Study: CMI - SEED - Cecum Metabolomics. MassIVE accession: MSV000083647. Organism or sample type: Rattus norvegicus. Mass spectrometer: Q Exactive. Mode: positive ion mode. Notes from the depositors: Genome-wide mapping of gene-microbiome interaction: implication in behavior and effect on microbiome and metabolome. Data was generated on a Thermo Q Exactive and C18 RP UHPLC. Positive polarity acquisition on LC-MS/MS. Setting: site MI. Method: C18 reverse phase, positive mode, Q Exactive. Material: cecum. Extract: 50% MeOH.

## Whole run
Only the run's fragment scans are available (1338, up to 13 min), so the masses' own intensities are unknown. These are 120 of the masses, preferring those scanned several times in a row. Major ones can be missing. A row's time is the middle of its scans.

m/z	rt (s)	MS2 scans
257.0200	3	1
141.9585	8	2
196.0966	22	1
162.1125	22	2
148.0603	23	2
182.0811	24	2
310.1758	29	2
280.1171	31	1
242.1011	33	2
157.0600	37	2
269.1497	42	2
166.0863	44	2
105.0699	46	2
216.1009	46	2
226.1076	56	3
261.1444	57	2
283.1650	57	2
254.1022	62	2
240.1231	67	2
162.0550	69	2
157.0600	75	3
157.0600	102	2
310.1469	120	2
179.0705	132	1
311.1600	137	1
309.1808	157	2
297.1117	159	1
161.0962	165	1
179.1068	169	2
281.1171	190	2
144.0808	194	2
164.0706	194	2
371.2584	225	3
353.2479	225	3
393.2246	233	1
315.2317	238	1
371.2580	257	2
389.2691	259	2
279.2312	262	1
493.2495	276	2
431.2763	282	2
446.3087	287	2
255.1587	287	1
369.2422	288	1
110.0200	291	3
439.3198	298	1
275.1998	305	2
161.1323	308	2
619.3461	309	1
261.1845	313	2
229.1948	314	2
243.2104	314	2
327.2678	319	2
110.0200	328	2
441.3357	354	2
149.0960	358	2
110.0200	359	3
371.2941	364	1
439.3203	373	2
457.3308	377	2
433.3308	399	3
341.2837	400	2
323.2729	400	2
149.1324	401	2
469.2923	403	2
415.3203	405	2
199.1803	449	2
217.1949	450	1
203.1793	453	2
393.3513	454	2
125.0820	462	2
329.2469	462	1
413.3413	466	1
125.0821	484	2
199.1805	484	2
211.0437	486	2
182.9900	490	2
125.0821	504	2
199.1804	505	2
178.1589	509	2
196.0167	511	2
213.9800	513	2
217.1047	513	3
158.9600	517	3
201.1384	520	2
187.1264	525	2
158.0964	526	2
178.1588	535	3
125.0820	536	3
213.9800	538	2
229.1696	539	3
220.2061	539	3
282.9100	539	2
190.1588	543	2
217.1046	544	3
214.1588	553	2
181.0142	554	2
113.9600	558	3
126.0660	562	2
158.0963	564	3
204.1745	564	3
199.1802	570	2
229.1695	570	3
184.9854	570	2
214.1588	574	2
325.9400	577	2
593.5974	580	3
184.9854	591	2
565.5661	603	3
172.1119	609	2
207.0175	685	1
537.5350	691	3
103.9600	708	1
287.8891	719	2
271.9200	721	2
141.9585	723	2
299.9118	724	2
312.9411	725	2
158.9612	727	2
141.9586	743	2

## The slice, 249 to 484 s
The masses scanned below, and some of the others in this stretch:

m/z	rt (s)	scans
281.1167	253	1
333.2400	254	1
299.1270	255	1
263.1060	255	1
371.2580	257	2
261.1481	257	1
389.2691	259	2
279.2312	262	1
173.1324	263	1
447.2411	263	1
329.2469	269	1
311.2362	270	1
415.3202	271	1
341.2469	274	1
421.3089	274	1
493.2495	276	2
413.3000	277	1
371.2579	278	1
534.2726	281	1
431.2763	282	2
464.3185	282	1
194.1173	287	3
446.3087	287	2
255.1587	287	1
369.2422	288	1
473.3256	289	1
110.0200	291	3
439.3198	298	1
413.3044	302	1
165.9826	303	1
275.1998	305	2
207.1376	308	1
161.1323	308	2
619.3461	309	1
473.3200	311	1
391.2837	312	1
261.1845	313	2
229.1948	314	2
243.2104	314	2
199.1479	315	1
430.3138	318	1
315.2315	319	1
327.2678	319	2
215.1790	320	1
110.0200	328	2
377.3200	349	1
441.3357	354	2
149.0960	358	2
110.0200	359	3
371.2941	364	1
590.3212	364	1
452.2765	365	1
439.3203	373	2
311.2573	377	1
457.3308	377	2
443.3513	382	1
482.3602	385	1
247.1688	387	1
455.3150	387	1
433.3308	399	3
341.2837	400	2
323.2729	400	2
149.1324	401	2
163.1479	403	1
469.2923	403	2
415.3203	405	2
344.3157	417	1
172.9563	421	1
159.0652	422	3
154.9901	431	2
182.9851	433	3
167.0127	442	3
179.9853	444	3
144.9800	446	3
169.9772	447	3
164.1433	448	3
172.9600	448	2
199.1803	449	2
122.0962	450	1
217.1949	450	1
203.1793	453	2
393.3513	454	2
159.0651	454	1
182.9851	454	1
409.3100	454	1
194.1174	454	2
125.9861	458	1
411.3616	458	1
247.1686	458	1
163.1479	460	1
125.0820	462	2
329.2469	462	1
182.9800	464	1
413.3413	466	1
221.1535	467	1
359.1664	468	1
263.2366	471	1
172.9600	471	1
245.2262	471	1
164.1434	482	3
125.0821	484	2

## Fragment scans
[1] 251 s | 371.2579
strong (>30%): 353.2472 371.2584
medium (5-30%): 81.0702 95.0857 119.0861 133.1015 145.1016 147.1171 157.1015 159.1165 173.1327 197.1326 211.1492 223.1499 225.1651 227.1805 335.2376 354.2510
Ion formula C24H35O3+; adduct and structure open. (p = 1.00). Likely class: Steroids and steroid derivatives.
Annotated peaks:
  81.0702 C6H9+
  95.0857 C7H11+
  119.0861 C9H11+
  133.1015 C10H13+
  145.1016 C11H13+
  147.1171 C11H15+
  157.1015 C12H13+
  159.1165 C12H15+
  173.1327 C13H17+
  197.1326 C15H17+
  335.2376 C24H31O+ loss of 2 H2O
  353.2472 C24H33O2+ loss of H2O
  371.2584 C24H35O3+ (precursor)

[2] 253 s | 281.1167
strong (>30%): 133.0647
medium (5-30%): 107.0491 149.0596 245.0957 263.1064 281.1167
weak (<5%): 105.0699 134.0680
Ion formula C18H17O3+; adduct and structure open. (p = 0.98). Likely class: Furanoid lignans.
Annotated peaks:
  105.0699 C8H9+
  107.0491 C7H7O+
  133.0647 C9H9O+
  149.0596 C9H9O2+
  245.0957 C18H13O+ loss of 2 H2O
  263.1064 C18H15O2+ loss of H2O
  281.1167 C18H17O3+ (precursor)

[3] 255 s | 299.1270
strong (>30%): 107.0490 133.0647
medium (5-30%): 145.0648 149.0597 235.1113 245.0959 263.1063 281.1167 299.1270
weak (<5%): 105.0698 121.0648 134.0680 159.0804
Enterolactone, C18H18O4, [M+H]+, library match (level 2). SMILES O=C1OCC(Cc2cccc(O)c2)C1Cc1cccc(O)c1. Compound class: Lignans, neolignans and related compounds > Furanoid lignans.
Annotated peaks:
  105.0698 C8H9+
  107.0490 C7H7O+ from *Cc1cccc(O)c1
  121.0648 C8H9O+
  133.0647 C9H9O+
  145.0648 C10H9O+
  149.0597 C9H9O2+
  159.0804 C11H11O+
  235.1113 C17H15O+ loss of CH2O2 + H2O
  245.0959 C18H13O+ loss of 3 H2O
  263.1063 C18H15O2+ loss of 2 H2O
  281.1167 C18H17O3+ loss of H2O
  299.1270 C18H19O4+ (precursor)

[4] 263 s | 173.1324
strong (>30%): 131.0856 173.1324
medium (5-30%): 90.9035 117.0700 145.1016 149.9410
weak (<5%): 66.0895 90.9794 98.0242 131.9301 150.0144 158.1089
Ion formula C13H17+; adduct and structure open. (p = 0.99).
Annotated peaks:
  117.0700 C9H9+ loss of C4H8
  131.0856 C10H11+ loss of C3H6
  145.1016 C11H13+ loss of C2H4
  158.1089 C12H14+•
  173.1324 C13H17+ (precursor)
Structure candidates for C13H18O [M+H-H2O]+, most likely first:
  4,6,7-trimethyl-1,2,3,4-tetrahydronaphthalen-1-ol, Cc1cc2c(cc1C)C(O)CCC2C 0.10
  2,2,4,7-tetramethyl-1,3-dihydroinden-1-ol, Cc1ccc(C)c2c1CC(C)(C)C2O 0.04
  not listed 0.86

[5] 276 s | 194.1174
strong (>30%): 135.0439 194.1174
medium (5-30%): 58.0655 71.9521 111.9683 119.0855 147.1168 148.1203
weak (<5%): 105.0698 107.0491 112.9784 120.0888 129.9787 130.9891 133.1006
Ion formula C11H16NO2+; adduct and structure open. (p = 0.99).
Annotated peaks:
  58.0655 C3H8N+
  105.0698 C8H9+ loss of C3H7NO2
  107.0491 C7H7O+ loss of C4H9NO
  119.0855 C9H11+ loss of C2H5NO2
  133.1006 C10H13+ loss of CH3NO2
  135.0439 C8H7O2+ loss of C3H9N
  194.1174 C11H16NO2+ (precursor)
Structure candidates for C11H16NO2 [M]+, most likely first:
  (4-carboxyphenyl)methyl-trimethylazanium, C[N+](C)(C)Cc1ccc(C(=O)O)cc1 0.24
  not listed 0.76

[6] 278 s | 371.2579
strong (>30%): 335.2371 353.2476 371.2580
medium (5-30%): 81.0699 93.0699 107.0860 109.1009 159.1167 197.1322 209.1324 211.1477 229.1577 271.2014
Level 3: related to the [M+H-H2O]+ ion of 12-Ketolithocholic acid, CC(CCC(=O)O)C1CCC2C3CCC4CC(O)CCC4(C)C3CC(=O)C12C, with -H2 (-2.0157 Da). Ion formula C24H35O3+. The formula is firmer than the structure.
Annotated peaks:
  81.0699 C6H9+
  93.0699 C7H9+
  107.0860 C8H11+
  109.1009 C8H13+
  159.1167 C12H15+
  197.1322 C15H17+
  209.1324 C16H17+
  211.1477 C16H19+
  229.1577 C16H21O+
  335.2371 C24H31O+ loss of 2 H2O
  353.2476 C24H33O2+ loss of H2O
  371.2580 C24H35O3+ (precursor)

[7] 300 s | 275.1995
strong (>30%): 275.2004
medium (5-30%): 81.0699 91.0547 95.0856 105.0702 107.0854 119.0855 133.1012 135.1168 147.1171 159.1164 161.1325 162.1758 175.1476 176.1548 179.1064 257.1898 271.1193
Ion formula C18H27O2+; adduct and structure open. (p = 0.99).
Annotated peaks:
  81.0699 C6H9+
  91.0547 C7H7+
  95.0856 C7H11+
  105.0702 C8H9+
  107.0854 C8H11+
  119.0855 C9H11+
  133.1012 C10H13+
  135.1168 C10H15+
  147.1171 C11H15+
  159.1164 C12H15+
  161.1325 C12H17+
  175.1476 C13H19+
  176.1548 C13H20+•
  179.1064 C11H15O2+ loss of C7H12
  257.1898 C18H25O+ loss of H2O
  275.2004 C18H27O2+ (precursor)

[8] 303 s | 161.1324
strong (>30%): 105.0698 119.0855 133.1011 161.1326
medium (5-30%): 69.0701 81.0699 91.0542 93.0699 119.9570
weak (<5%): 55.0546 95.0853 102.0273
Ion formula C12H17+; adduct and structure open. (p = 1.00).
Annotated peaks:
  55.0546 C4H7+
  69.0701 C5H9+ loss of C7H8
  81.0699 C6H9+ loss of C6H8
  91.0542 C7H7+ loss of C5H10
  93.0699 C7H9+ loss of C5H8
  95.0853 C7H11+ loss of C5H6
  105.0698 C8H9+ loss of C4H8
  119.0855 C9H11+ loss of C3H6
  133.1011 C10H13+ loss of C2H4
  161.1326 C12H17+ (precursor)

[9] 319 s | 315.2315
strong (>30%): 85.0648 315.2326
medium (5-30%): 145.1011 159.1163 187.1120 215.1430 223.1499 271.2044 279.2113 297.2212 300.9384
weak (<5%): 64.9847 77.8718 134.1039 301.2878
Ion formula C21H31O2+; adduct and structure open. (p = 1.00). Likely class: Steroids and steroid derivatives.
Annotated peaks:
  85.0648 C5H9O+
  145.1011 C11H13+
  159.1163 C12H15+
  187.1120 C13H15O+
  215.1430 C15H19O+
  271.2044 C19H27O+ loss of C2H4O
  279.2113 C21H27+ loss of 2 H2O
  297.2212 C21H29O+ loss of H2O
  315.2326 C21H31O2+ (precursor)

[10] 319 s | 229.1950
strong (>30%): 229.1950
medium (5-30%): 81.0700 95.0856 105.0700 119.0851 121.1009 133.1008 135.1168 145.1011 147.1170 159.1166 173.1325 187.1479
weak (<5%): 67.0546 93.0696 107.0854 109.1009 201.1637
Ion formula C17H25+; adduct and structure open. (p = 0.99).
Annotated peaks:
  67.0546 C5H7+
  81.0700 C6H9+
  93.0696 C7H9+
  95.0856 C7H11+
  105.0700 C8H9+
  107.0854 C8H11+
  109.1009 C8H13+
  119.0851 C9H11+
  121.1009 C9H13+
  133.1008 C10H13+ loss of C7H12
  135.1168 C10H15+ loss of C7H10
  145.1011 C11H13+ loss of C6H12
  147.1170 C11H15+ loss of C6H10
  159.1166 C12H15+ loss of C5H10
  173.1325 C13H17+ loss of C4H8
  187.1479 C14H19+ loss of C3H6
  201.1637 C15H21+ loss of C2H4
  229.1950 C17H25+ (precursor)

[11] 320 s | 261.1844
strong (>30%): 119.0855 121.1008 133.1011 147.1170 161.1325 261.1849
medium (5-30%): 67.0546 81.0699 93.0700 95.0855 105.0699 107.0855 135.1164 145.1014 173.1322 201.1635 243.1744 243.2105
Ion formula C17H25O2+; adduct and structure open. (p = 1.00).
Annotated peaks:
  67.0546 C5H7+
  81.0699 C6H9+
  93.0700 C7H9+
  95.0855 C7H11+
  105.0699 C8H9+
  107.0855 C8H11+
  119.0855 C9H11+
  121.1008 C9H13+
  133.1011 C10H13+
  135.1164 C10H15+
  145.1014 C11H13+
  147.1170 C11H15+
  161.1325 C12H17+
  173.1322 C13H17+ loss of C4H8O2
  201.1635 C15H21+ loss of C2H4O2
  243.1744 C17H23O+ loss of H2O
  261.1849 C17H25O2+ (precursor)

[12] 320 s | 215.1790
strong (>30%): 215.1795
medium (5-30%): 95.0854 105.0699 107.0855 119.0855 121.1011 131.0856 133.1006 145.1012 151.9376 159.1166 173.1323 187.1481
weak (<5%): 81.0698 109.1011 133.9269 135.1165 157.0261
Ion formula C16H23+; adduct and structure open. (p = 1.00).
Annotated peaks:
  81.0698 C6H9+
  95.0854 C7H11+
  105.0699 C8H9+
  107.0855 C8H11+
  109.1011 C8H13+
  119.0855 C9H11+ loss of C7H12
  121.1011 C9H13+ loss of C7H10
  131.0856 C10H11+ loss of C6H12
  133.1006 C10H13+ loss of C6H10
  135.1165 C10H15+ loss of C6H8
  145.1012 C11H13+ loss of C5H10
  159.1166 C12H15+ loss of C4H8
  173.1323 C13H17+ loss of C3H6
  187.1481 C14H19+ loss of C2H4
  215.1795 C16H23+ (precursor)

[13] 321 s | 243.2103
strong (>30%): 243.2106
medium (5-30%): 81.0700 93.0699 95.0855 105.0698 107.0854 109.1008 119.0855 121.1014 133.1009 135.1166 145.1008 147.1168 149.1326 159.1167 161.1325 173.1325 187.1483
Ion formula C18H27+; adduct and structure open. (p = 1.00).
Annotated peaks:
  81.0700 C6H9+
  93.0699 C7H9+
  95.0855 C7H11+
  105.0698 C8H9+
  107.0854 C8H11+
  109.1008 C8H13+
  119.0855 C9H11+
  121.1014 C9H13+
  133.1009 C10H13+
  135.1166 C10H15+
  145.1008 C11H13+ loss of C7H14
  147.1168 C11H15+ loss of C7H12
  149.1326 C11H17+ loss of C7H10
  159.1167 C12H15+ loss of C6H12
  161.1325 C12H17+ loss of C6H10
  173.1325 C13H17+ loss of C5H10
  187.1483 C14H19+ loss of C4H8
  243.2106 C18H27+ (precursor)

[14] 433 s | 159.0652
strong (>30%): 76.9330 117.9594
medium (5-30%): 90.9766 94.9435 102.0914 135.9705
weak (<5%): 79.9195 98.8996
Reads as inorganic or metal-containing ion. (p = 0.80)

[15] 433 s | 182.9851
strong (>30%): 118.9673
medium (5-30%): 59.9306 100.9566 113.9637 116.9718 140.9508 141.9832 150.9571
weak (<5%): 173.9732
Reads as inorganic or metal-containing ion. (p = 0.80)

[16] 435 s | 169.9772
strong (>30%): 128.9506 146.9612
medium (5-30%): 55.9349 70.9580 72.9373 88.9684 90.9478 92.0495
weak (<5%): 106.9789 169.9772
Reads as inorganic or metal-containing ion. (p = 0.80)

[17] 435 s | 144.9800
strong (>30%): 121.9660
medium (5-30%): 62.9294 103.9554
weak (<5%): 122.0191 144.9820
Reads as inorganic or metal-containing ion. (p = 0.80)

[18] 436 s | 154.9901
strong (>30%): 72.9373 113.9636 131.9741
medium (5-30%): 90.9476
Reads as inorganic or metal-containing ion. (p = 0.80)

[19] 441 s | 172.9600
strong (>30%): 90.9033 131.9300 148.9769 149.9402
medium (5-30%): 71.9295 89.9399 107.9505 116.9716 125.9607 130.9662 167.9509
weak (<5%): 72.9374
Reads as inorganic or metal-containing ion. (p = 0.80)

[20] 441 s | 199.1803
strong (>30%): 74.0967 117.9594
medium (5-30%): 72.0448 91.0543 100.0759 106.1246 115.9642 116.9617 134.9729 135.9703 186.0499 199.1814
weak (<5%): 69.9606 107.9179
Likely formula C11H22N2O ([M+H]+, ion C11H23N2O+). (p = 0.75). Likely class: Organic carbonic acids and derivatives.
Annotated peaks:
  72.0448 C3H6NO+
  74.0967 C4H12N+
  91.0543 C7H7+
  100.0759 C5H10NO+ loss of C6H13N
  199.1814 C11H23N2O+ (precursor)
Structure candidates for C11H22N2O [M+H]+, most likely first:
  3-cyclohexyl-1,1-diethylurea, CCN(CC)C(=O)NC1CCCCC1 0.49
  not listed 0.51

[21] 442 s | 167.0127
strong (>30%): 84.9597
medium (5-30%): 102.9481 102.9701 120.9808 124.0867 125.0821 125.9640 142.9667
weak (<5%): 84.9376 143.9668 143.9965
Reads as inorganic or metal-containing ion. (p = 0.80)

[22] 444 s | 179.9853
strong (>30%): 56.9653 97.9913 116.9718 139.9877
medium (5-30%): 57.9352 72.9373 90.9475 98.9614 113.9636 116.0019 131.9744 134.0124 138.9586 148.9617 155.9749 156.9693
Reads as inorganic or metal-containing ion. (p = 0.80)

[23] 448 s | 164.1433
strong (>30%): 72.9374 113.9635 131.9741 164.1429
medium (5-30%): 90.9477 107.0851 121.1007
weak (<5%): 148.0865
Reads as inorganic or metal-containing ion. (p = 0.80)

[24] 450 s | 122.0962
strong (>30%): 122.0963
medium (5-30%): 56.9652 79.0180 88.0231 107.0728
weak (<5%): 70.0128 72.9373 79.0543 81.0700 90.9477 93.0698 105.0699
Likely formula C8H11N ([M+H]+, ion C8H12N+).

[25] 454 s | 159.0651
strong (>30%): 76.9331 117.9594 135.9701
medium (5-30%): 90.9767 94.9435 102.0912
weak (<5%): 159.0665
Reads as inorganic or metal-containing ion. (p = 0.80)

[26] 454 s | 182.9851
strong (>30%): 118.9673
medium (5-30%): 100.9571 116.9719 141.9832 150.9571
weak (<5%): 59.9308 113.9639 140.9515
Reads as inorganic or metal-containing ion. (p = 0.80)

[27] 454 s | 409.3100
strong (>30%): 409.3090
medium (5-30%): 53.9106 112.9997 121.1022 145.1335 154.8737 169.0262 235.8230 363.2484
Best ion formula, uncertain: C28H41O2+. A better scan would help confirm this.

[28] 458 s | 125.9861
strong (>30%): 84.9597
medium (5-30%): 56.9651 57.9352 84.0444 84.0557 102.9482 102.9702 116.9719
Reads as inorganic or metal-containing ion. (p = 0.80)

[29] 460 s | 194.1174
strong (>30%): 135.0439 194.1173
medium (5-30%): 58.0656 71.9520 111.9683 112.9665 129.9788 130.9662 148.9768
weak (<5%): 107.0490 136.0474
Likely formula C11H16NO2 ([M]+, ion C11H16NO2+). (p = 0.75).
Annotated peaks:
  58.0656 C3H8N+
  107.0490 C7H7O+ loss of C4H9NO
  135.0439 C8H7O2+ loss of C3H9N
  194.1173 C11H16NO2+ (precursor)
Structure candidates for C11H16NO2 [M]+, most likely first:
  (4-carboxyphenyl)methyl-trimethylazanium, C[N+](C)(C)Cc1ccc(C(=O)O)cc1 0.53
  not listed 0.47

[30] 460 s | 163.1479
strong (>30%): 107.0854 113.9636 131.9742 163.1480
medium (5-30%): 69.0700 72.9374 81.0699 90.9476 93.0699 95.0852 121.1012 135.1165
Ion formula C12H19+; adduct and structure open. A better scan would help confirm this.

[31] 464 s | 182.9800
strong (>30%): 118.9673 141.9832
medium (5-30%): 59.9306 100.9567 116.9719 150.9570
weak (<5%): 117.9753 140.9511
Reads as inorganic or metal-containing ion. (p = 0.80)

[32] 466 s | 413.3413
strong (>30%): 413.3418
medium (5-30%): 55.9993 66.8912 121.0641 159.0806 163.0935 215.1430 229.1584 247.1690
Best ion formula, uncertain: C28H45O2+. (p = 0.71).
Annotated peaks:
  121.0641 C8H9O+
  159.0806 C11H11O+
  215.1430 C15H19O+
  229.1584 C16H21O+
  247.1690 C16H23O2+
  413.3418 C28H45O2+ (precursor)
Structure candidates for C28H44O2 [M+H]+, most likely first:
  (4-hexylcyclohexyl) 4-(4-propylcyclohexyl)benzoate, CCCCCCC1CCC(OC(=O)c2ccc(C3CCC(CCC)CC3)cc2)CC1 0.25
  CCCCCCCCCCC1Cc2cc(O)ccc2C2CCC3(C)C(O)CCC3C12 0.12
  C=C(CCC(C)C1CCC2C3=C(CCC21C)C1(C)CCC(O)CC1C(=C)O3)C(C)C 0.05
  CCCCCCCCCCC1CC2C3CCc4cc(O)ccc4C3CCC2(C)C1O 0.03
  not listed 0.55

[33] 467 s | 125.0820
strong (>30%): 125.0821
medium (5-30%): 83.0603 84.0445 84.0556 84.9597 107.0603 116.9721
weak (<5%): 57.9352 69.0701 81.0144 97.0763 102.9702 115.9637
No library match. No formula scored well. Fragments with one fitting formula: 84.0556 C3H6N3+, 84.0445 C4H6NO+, 83.0603 C4H7N2+. Commonly read as 84.0445 (glutamate or glutamine fragment), though other structures fit.

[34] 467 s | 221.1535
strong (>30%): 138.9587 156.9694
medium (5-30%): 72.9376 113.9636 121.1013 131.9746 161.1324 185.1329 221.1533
Best ion formula, uncertain: C14H21O2+. Much of the strong signal is not assigned to this ion.

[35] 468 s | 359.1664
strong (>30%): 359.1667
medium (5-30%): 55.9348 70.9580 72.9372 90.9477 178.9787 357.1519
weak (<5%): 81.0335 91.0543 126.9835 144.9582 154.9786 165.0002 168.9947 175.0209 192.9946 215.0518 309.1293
Probably not a sample metabolite as such: iron adduct ion, FeC17H34NOCl+. (p = 0.67)

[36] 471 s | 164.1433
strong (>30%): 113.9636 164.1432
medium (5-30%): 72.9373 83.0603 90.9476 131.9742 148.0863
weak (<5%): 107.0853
Reads as inorganic or metal-containing ion. (p = 0.80)

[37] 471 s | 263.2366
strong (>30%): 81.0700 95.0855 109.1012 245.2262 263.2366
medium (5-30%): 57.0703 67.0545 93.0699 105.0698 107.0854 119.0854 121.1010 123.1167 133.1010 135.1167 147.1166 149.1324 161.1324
Ion formula C18H31O+; adduct and structure open. (p = 1.00). Likely class: Fatty Acyls.
Annotated peaks:
  57.0703 C4H9+
  67.0545 C5H7+
  81.0700 C6H9+
  93.0699 C7H9+
  95.0855 C7H11+
  105.0698 C8H9+
  107.0854 C8H11+
  109.1012 C8H13+
  119.0854 C9H11+
  121.1010 C9H13+
  123.1167 C9H15+
  133.1010 C10H13+
  135.1167 C10H15+
  147.1166 C11H15+
  149.1324 C11H17+
  161.1324 C12H17+
  245.2262 C18H29+ loss of H2O
  263.2366 C18H31O+ (precursor)

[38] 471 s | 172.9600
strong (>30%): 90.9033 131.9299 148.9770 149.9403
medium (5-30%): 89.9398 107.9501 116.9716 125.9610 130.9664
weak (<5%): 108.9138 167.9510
Reads as inorganic or metal-containing ion. (p = 0.80)

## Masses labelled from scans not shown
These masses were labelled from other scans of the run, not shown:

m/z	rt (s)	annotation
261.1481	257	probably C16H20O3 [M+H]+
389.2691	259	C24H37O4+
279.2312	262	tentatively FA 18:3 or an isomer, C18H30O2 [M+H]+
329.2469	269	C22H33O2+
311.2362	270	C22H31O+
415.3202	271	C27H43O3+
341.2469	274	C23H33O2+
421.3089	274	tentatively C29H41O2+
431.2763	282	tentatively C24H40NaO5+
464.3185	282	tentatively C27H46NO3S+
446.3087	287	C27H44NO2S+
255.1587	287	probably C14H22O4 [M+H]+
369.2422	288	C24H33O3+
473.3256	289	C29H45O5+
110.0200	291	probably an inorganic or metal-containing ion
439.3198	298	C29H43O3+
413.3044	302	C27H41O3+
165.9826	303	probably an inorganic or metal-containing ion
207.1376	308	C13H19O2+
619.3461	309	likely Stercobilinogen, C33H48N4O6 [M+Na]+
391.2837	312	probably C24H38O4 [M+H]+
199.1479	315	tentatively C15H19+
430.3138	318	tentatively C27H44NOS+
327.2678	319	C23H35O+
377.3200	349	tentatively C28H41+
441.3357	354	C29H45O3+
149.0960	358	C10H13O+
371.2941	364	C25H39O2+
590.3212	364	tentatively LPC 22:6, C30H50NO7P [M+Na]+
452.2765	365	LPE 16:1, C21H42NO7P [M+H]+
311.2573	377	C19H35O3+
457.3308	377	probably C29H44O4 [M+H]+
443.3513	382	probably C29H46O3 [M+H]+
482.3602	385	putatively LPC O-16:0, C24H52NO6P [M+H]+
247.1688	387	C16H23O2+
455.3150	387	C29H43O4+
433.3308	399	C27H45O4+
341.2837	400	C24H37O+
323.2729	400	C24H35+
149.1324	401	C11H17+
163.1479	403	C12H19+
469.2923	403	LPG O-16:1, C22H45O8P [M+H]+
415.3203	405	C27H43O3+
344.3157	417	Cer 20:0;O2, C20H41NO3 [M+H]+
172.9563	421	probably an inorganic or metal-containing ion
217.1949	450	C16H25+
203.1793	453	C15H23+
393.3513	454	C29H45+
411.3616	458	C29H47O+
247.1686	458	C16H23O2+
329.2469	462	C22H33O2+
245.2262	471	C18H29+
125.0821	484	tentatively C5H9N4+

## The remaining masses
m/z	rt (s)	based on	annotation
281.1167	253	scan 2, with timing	probably [M+H-H2O]+ of the molecule that gives 299.1270 (putatively Enterolactone)
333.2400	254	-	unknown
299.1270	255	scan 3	putatively Enterolactone, C18H18O4 [M+H]+
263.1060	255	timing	probably [M+H-2H2O]+ of the molecule that gives 299.1270 (putatively Enterolactone)
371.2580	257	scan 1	C24H35O3+
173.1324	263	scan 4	C13H17+
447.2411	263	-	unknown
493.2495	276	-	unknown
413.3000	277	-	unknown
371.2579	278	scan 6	C24H35O3+
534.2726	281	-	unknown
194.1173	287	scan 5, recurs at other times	C11H16NO2+ (perhaps background, or a peak's tail)
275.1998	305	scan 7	C18H27O2+
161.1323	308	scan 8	C12H17+
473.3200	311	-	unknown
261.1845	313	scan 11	C17H25O2+
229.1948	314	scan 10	C17H25+
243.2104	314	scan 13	C18H27+
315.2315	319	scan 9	C21H31O2+
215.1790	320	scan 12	C16H23+
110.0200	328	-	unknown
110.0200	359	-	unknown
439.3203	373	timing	probably [M+H-H2O]+ of the molecule that gives 457.3308 (C29H44O4)
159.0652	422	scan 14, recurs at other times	probably an inorganic or metal-containing ion (perhaps background, or a peak's tail)
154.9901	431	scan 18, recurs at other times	probably an inorganic or metal-containing ion (perhaps background, or a peak's tail)
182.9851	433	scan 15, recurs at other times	probably an inorganic or metal-containing ion (perhaps background, or a peak's tail)
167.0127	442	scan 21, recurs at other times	probably an inorganic or metal-containing ion (perhaps background, or a peak's tail)
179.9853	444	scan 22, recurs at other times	probably an inorganic or metal-containing ion (perhaps background, or a peak's tail)
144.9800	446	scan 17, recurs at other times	probably an inorganic or metal-containing ion (perhaps background, or a peak's tail)
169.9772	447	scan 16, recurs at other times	probably an inorganic or metal-containing ion (perhaps background, or a peak's tail)
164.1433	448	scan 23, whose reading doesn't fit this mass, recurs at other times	unknown (perhaps background, or a peak's tail)
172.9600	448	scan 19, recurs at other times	probably an inorganic or metal-containing ion (perhaps background, or a peak's tail)
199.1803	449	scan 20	probably C11H22N2O [M+H]+
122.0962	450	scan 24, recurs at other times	probably C8H11N [M+H]+ (perhaps background, or a peak's tail)
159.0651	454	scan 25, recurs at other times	probably an inorganic or metal-containing ion (perhaps background, or a peak's tail)
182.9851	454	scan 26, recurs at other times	probably an inorganic or metal-containing ion (perhaps background, or a peak's tail)
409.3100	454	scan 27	tentatively C28H41O2+
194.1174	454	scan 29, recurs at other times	probably C11H16NO2 [M]+ (perhaps background, or a peak's tail)
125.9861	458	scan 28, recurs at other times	probably an inorganic or metal-containing ion (perhaps background, or a peak's tail)
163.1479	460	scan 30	probably C12H19+
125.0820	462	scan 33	unknown
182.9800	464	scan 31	probably an inorganic or metal-containing ion
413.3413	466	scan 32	tentatively C28H45O2+
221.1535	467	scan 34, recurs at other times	tentatively C14H21O2+ (the spectrum may be mixed) (perhaps background, or a peak's tail)
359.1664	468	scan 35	probably an iron adduct ion
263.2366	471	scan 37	C18H31O+
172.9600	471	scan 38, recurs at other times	probably an inorganic or metal-containing ion (perhaps background, or a peak's tail)
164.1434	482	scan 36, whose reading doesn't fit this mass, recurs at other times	unknown (perhaps background, or a peak's tail)

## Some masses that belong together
- At 255 s, 3 masses probably come from one molecule, putatively Enterolactone (C18H18O4): 299.1270 [M+H]+, 281.1167 [M+H-H2O]+ and 263.1060 [M+H-2H2O]+.
- At 377 s, 2 masses probably come from one molecule, C29H44O4: 457.3308 [M+H]+ and 439.3203 [M+H-H2O]+.